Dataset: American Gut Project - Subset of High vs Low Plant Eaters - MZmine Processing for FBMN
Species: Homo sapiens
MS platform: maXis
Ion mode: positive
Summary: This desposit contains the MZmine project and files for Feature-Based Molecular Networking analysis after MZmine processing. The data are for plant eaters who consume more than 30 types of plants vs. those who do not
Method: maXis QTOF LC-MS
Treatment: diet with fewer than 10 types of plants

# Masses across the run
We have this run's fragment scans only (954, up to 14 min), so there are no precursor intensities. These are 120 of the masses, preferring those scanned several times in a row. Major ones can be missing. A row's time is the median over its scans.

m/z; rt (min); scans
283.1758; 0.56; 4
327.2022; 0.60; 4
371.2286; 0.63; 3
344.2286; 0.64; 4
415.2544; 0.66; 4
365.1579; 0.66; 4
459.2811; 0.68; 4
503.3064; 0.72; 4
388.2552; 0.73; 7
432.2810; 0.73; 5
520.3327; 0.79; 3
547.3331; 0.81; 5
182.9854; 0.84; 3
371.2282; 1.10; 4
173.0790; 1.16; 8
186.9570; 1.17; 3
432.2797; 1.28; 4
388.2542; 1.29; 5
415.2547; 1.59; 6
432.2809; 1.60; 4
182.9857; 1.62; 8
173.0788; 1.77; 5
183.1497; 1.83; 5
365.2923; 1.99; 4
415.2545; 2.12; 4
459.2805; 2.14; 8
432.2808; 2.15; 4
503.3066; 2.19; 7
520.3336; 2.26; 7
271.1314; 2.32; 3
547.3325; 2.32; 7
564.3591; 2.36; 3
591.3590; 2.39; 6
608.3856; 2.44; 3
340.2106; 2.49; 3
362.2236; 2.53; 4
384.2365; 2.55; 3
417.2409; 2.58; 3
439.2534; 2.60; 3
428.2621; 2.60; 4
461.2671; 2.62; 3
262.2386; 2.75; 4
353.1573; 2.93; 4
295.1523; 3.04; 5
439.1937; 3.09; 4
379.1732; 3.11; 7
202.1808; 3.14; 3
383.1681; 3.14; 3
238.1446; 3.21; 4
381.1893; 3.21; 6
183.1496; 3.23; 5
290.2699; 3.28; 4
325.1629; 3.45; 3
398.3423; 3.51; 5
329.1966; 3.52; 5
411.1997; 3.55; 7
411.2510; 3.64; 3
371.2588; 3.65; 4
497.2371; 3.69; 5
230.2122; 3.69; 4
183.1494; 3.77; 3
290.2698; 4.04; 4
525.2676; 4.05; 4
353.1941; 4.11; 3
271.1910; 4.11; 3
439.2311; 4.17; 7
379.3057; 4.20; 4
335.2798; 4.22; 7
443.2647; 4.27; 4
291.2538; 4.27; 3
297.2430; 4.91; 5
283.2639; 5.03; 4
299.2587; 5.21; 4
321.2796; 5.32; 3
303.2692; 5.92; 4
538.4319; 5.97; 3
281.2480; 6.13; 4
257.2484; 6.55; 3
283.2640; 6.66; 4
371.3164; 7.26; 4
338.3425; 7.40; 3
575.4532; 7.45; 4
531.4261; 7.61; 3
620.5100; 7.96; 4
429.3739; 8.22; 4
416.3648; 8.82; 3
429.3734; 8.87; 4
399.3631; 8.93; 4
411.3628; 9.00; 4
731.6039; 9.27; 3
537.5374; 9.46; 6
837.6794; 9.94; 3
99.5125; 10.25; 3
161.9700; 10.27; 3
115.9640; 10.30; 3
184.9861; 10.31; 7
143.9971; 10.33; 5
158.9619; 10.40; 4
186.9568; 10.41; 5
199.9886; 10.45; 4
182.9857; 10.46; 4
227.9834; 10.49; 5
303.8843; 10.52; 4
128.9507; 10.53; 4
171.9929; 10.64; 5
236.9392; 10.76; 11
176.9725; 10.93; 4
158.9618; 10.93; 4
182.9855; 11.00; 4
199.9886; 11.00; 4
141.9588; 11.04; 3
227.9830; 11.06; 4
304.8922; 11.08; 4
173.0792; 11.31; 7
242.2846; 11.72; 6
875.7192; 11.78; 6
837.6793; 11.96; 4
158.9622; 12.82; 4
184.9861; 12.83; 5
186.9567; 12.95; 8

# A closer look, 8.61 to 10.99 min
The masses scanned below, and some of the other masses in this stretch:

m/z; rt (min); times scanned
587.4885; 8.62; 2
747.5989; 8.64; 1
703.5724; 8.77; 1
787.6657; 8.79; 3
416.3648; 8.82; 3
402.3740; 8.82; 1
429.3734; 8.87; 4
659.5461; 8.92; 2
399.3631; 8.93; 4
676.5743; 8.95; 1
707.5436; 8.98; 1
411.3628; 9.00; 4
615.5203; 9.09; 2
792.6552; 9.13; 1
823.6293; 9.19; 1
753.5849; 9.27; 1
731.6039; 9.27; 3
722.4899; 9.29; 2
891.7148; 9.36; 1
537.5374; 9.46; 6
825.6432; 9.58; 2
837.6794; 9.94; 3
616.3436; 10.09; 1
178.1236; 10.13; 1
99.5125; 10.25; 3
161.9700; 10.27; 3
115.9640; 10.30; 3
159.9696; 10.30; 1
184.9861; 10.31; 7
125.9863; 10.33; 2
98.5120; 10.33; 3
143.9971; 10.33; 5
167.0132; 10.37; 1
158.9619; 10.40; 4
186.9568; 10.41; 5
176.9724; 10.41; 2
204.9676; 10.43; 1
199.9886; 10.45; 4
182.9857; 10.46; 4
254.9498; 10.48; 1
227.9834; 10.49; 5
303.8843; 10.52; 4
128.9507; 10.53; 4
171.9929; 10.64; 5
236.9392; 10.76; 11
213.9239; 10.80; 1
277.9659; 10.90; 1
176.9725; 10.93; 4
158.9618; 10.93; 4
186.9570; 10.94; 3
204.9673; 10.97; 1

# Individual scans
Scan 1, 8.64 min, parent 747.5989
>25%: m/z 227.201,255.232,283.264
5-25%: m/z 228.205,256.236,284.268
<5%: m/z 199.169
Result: Likely CCCCCCCCCCCCCCCC(=O)OCCOCCOCCOCCOCCOCCOCCOC(=O)CCCCCCCCCCC or a close isomer (C42H82O10, [M+H]+).
Peaks: 283.264 C18H35O2+ | 255.232 C16H31O2+ | 227.201 C14H27O2+

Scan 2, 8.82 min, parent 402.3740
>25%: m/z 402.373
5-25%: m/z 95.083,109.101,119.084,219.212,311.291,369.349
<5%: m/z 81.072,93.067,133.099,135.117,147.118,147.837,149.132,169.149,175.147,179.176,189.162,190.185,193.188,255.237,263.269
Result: The ion is C27H48NO+. A better scan would help confirm this.

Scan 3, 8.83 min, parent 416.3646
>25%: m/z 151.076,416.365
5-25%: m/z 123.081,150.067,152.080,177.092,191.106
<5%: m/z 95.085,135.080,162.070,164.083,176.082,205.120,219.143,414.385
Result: Low-mass fragments fit 151.076 C9H11O2+, 135.080 C9H11O+. Formula: undetermined. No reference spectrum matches.

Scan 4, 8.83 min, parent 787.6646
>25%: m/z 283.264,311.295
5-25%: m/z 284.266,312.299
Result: [M+H]+ of C46H90O9; a weak lead is CCCCCCCCCCCCCCCCCC(=O)OCCOCCOCCOCCOCCOCCOC(=O)CCCCCCCCCCCCCCC or something close to it.
Peaks: 311.295 C20H39O2+ | 283.264 C18H35O2+

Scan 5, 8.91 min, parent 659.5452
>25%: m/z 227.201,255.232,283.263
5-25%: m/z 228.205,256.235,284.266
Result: Tentative composition C38H75O8+. Another ion of the same compound would help confirm this.
Peaks: 283.263 C18H35O2+ | 255.232 C16H31O2+ | 227.201 C14H27O2+

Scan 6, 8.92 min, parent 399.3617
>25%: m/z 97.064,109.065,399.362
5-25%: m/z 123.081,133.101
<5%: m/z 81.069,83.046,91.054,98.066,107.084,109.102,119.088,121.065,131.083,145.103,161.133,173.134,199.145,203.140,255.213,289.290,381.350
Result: [M+H]+ of C28H46O; best candidate, uncertain: campest-4-en-3-one, CC(C)C(C)CCC(C)C1CCC2C3CCC4=CC(=O)CCC4(C)C3CCC12C. Likely class: Steroids and steroid derivatives.
Candidates for C28H46O [M+H]+, with the chance of each: campest-4-en-3-one, CC(C)C(C)CCC(C)C1CCC2C3CCC4=CC(=O)CCC4(C)C3CCC12C: 67% | CCC(C)CCCC(C)C1CCC2C3CCC4=CC(=O)CCC4(C)C3CCC12C: 3% | not listed: 30%
Peaks: 399.362 precursor | 381.350 C28H45+ loss of H2O | 161.133 C12H17+ | 133.101 C10H13+ | 123.081 C8H11O+ | 121.065 C8H9O+ | 109.102 C8H13+ | 109.065 C7H9O+ | 97.064 C6H9O+ | 91.054 C7H7+ | 81.069 C6H9+

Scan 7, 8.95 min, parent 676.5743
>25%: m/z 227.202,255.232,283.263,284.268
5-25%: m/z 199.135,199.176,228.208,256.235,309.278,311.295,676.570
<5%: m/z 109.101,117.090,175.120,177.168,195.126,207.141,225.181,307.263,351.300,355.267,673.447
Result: [M+NH4]+ of C38H74O8; a weak lead is CCCCCCCCCCCCCCCC(=O)OCCOCCOCCOCCOCCOC(=O)CCCCCCCCCCC or something close to it.
Peaks: 676.570 precursor | 311.295 C20H39O2+ | 309.278 C20H37O2+ | 307.263 C20H35O2+ | 283.263 C18H35O2+ | 255.232 C16H31O2+

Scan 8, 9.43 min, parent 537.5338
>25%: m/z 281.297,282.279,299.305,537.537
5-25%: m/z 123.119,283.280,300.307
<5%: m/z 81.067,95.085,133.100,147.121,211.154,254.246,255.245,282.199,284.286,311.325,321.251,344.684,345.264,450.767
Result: Tentative composition C34H69N2O2+. A better scan would help confirm this.
Candidates for C34H68N2O2 [M+H]+, with the chance of each: N-[2-(hexadecanoylamino)ethyl]hexadecanamide, CCCCCCCCCCCCCCCC(=O)NCCNC(=O)CCCCCCCCCCCCCCC: 35% | not listed: 65%
Peaks: 537.537 precursor | 299.305 C18H39N2O+ | 282.279 C18H36NO+

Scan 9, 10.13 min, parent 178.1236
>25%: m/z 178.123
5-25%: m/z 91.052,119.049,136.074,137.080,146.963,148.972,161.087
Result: Tentative composition C11H16NO+. A better scan would help confirm this.

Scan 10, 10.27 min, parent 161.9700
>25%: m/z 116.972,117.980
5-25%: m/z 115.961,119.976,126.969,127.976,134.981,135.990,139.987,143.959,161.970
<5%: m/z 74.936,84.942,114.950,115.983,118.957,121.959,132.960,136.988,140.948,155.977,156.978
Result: Reads as inorganic or metal-containing ion.

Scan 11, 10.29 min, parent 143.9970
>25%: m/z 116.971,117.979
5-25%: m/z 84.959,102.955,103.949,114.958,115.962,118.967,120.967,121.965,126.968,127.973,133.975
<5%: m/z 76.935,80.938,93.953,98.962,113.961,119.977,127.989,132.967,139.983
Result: Reads as inorganic or metal-containing ion.

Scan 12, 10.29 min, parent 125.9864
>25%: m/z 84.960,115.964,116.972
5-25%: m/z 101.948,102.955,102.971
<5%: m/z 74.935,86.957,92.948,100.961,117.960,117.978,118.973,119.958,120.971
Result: Reads as inorganic or metal-containing ion.

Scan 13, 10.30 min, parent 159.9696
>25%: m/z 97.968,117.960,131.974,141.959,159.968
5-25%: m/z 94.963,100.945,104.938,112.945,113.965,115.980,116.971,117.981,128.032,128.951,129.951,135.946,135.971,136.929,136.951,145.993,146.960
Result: Reads as inorganic or metal-containing ion.

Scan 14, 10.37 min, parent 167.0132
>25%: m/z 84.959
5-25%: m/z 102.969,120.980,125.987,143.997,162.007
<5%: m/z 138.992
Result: Reads as inorganic or metal-containing ion.

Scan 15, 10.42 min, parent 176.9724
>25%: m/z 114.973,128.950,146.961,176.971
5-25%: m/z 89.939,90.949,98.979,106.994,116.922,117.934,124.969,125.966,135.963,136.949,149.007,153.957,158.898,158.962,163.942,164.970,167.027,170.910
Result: Reads as inorganic or metal-containing ion.

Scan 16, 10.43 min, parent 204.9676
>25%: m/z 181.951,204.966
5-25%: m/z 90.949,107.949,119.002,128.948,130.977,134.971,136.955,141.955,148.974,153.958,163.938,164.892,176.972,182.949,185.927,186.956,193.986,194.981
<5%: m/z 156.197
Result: Reads as inorganic or metal-containing ion.

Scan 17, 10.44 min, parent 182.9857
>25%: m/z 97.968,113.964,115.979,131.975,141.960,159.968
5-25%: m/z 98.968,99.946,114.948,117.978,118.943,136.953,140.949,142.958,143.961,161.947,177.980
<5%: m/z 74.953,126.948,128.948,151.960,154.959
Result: Reads as inorganic or metal-containing ion.

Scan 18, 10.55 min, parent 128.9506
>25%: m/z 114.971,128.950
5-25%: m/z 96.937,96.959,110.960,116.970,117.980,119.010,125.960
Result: Reads as inorganic or metal-containing ion.

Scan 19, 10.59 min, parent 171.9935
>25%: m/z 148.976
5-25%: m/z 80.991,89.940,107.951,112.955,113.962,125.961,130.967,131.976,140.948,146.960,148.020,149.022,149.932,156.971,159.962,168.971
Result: Reads as inorganic or metal-containing ion.

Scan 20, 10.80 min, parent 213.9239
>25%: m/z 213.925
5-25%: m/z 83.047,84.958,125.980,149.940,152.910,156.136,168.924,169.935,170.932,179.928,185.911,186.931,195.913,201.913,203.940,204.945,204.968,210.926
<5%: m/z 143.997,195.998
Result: Reads as inorganic or metal-containing ion.

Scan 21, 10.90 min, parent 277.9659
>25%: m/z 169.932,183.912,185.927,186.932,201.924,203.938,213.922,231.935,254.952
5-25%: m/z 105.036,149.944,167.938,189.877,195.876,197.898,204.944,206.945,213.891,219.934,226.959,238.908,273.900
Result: Reads as inorganic or metal-containing ion.

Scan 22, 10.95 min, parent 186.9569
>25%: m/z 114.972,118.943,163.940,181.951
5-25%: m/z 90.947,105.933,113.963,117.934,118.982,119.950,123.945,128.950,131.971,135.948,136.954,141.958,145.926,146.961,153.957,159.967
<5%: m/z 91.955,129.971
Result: Reads as inorganic or metal-containing ion.

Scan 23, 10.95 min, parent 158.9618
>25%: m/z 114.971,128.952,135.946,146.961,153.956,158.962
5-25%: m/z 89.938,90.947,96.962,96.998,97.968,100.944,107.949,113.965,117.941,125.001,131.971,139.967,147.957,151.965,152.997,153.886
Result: Reads as salt cluster ion.

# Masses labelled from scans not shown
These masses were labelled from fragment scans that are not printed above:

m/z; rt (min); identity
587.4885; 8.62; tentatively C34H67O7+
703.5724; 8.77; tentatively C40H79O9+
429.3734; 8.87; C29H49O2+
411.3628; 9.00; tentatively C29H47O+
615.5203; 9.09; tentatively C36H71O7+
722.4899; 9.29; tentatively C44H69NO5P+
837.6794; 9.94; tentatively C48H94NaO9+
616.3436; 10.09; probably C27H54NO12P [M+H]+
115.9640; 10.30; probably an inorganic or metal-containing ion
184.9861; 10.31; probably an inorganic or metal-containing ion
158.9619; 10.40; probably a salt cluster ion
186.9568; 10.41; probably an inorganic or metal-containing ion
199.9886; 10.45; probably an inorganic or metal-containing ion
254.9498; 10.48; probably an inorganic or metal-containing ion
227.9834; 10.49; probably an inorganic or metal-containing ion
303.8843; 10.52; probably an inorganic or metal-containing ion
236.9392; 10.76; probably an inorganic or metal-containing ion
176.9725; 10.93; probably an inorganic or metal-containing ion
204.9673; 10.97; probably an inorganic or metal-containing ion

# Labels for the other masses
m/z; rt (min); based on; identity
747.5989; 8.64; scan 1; likely CCCCCCCCCCCCCCCC(=O)OCCOCCOCCOCCOCCOCCOCCOC(=O)CCCCCCCCCCC or an isomer, C42H82O10 [M+H]+, usually a lab contaminant
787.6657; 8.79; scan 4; tentatively CCCCCCCCCCCCCCCCCC(=O)OCCOCCOCCOCCOCCOCCOC(=O)CCCCCCCCCCCCCCC or an isomer, C46H90O9 [M+H]+, usually a lab contaminant
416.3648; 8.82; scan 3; unknown
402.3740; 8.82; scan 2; probably C27H48NO+
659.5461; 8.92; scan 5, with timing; probably [M+H]+ of the molecule that gives 676.5743 (C38H74O8), usually a lab contaminant
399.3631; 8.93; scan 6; tentatively campest-4-en-3-one, C28H46O [M+H]+
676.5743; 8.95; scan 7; tentatively CCCCCCCCCCCCCCCC(=O)OCCOCCOCCOCCOCCOC(=O)CCCCCCCCCCC or an isomer, C38H74O8 [M+NH4]+, usually a lab contaminant
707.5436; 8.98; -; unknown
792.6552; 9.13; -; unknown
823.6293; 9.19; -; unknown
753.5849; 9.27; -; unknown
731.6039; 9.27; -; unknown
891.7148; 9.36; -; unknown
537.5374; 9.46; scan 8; tentatively C34H69N2O2+
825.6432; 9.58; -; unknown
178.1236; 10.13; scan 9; tentatively C11H16NO+
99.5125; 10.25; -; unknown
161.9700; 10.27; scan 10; probably an inorganic or metal-containing ion
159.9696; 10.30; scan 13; probably an inorganic or metal-containing ion
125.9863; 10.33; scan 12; probably an inorganic or metal-containing ion
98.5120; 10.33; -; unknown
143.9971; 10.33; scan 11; probably an inorganic or metal-containing ion
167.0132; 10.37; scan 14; probably an inorganic or metal-containing ion
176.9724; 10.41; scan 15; probably an inorganic or metal-containing ion
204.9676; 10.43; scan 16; probably an inorganic or metal-containing ion
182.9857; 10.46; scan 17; probably an inorganic or metal-containing ion
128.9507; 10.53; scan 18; probably an inorganic or metal-containing ion
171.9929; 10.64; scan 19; probably an inorganic or metal-containing ion
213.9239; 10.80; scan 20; probably an inorganic or metal-containing ion
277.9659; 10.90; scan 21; probably an inorganic or metal-containing ion
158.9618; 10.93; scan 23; probably a salt cluster ion
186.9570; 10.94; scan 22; probably an inorganic or metal-containing ion

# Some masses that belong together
- At 8.95 min, 2 masses probably come from one molecule, tentatively CCCCCCCCCCCCCCCC(=O)OCCOCCOCCOCCOCCOC(=O)CCCCCCCCCCC or an isomer (C38H74O8), usually a lab contaminant: 676.5743 [M+NH4]+ and 659.5461 [M+H]+.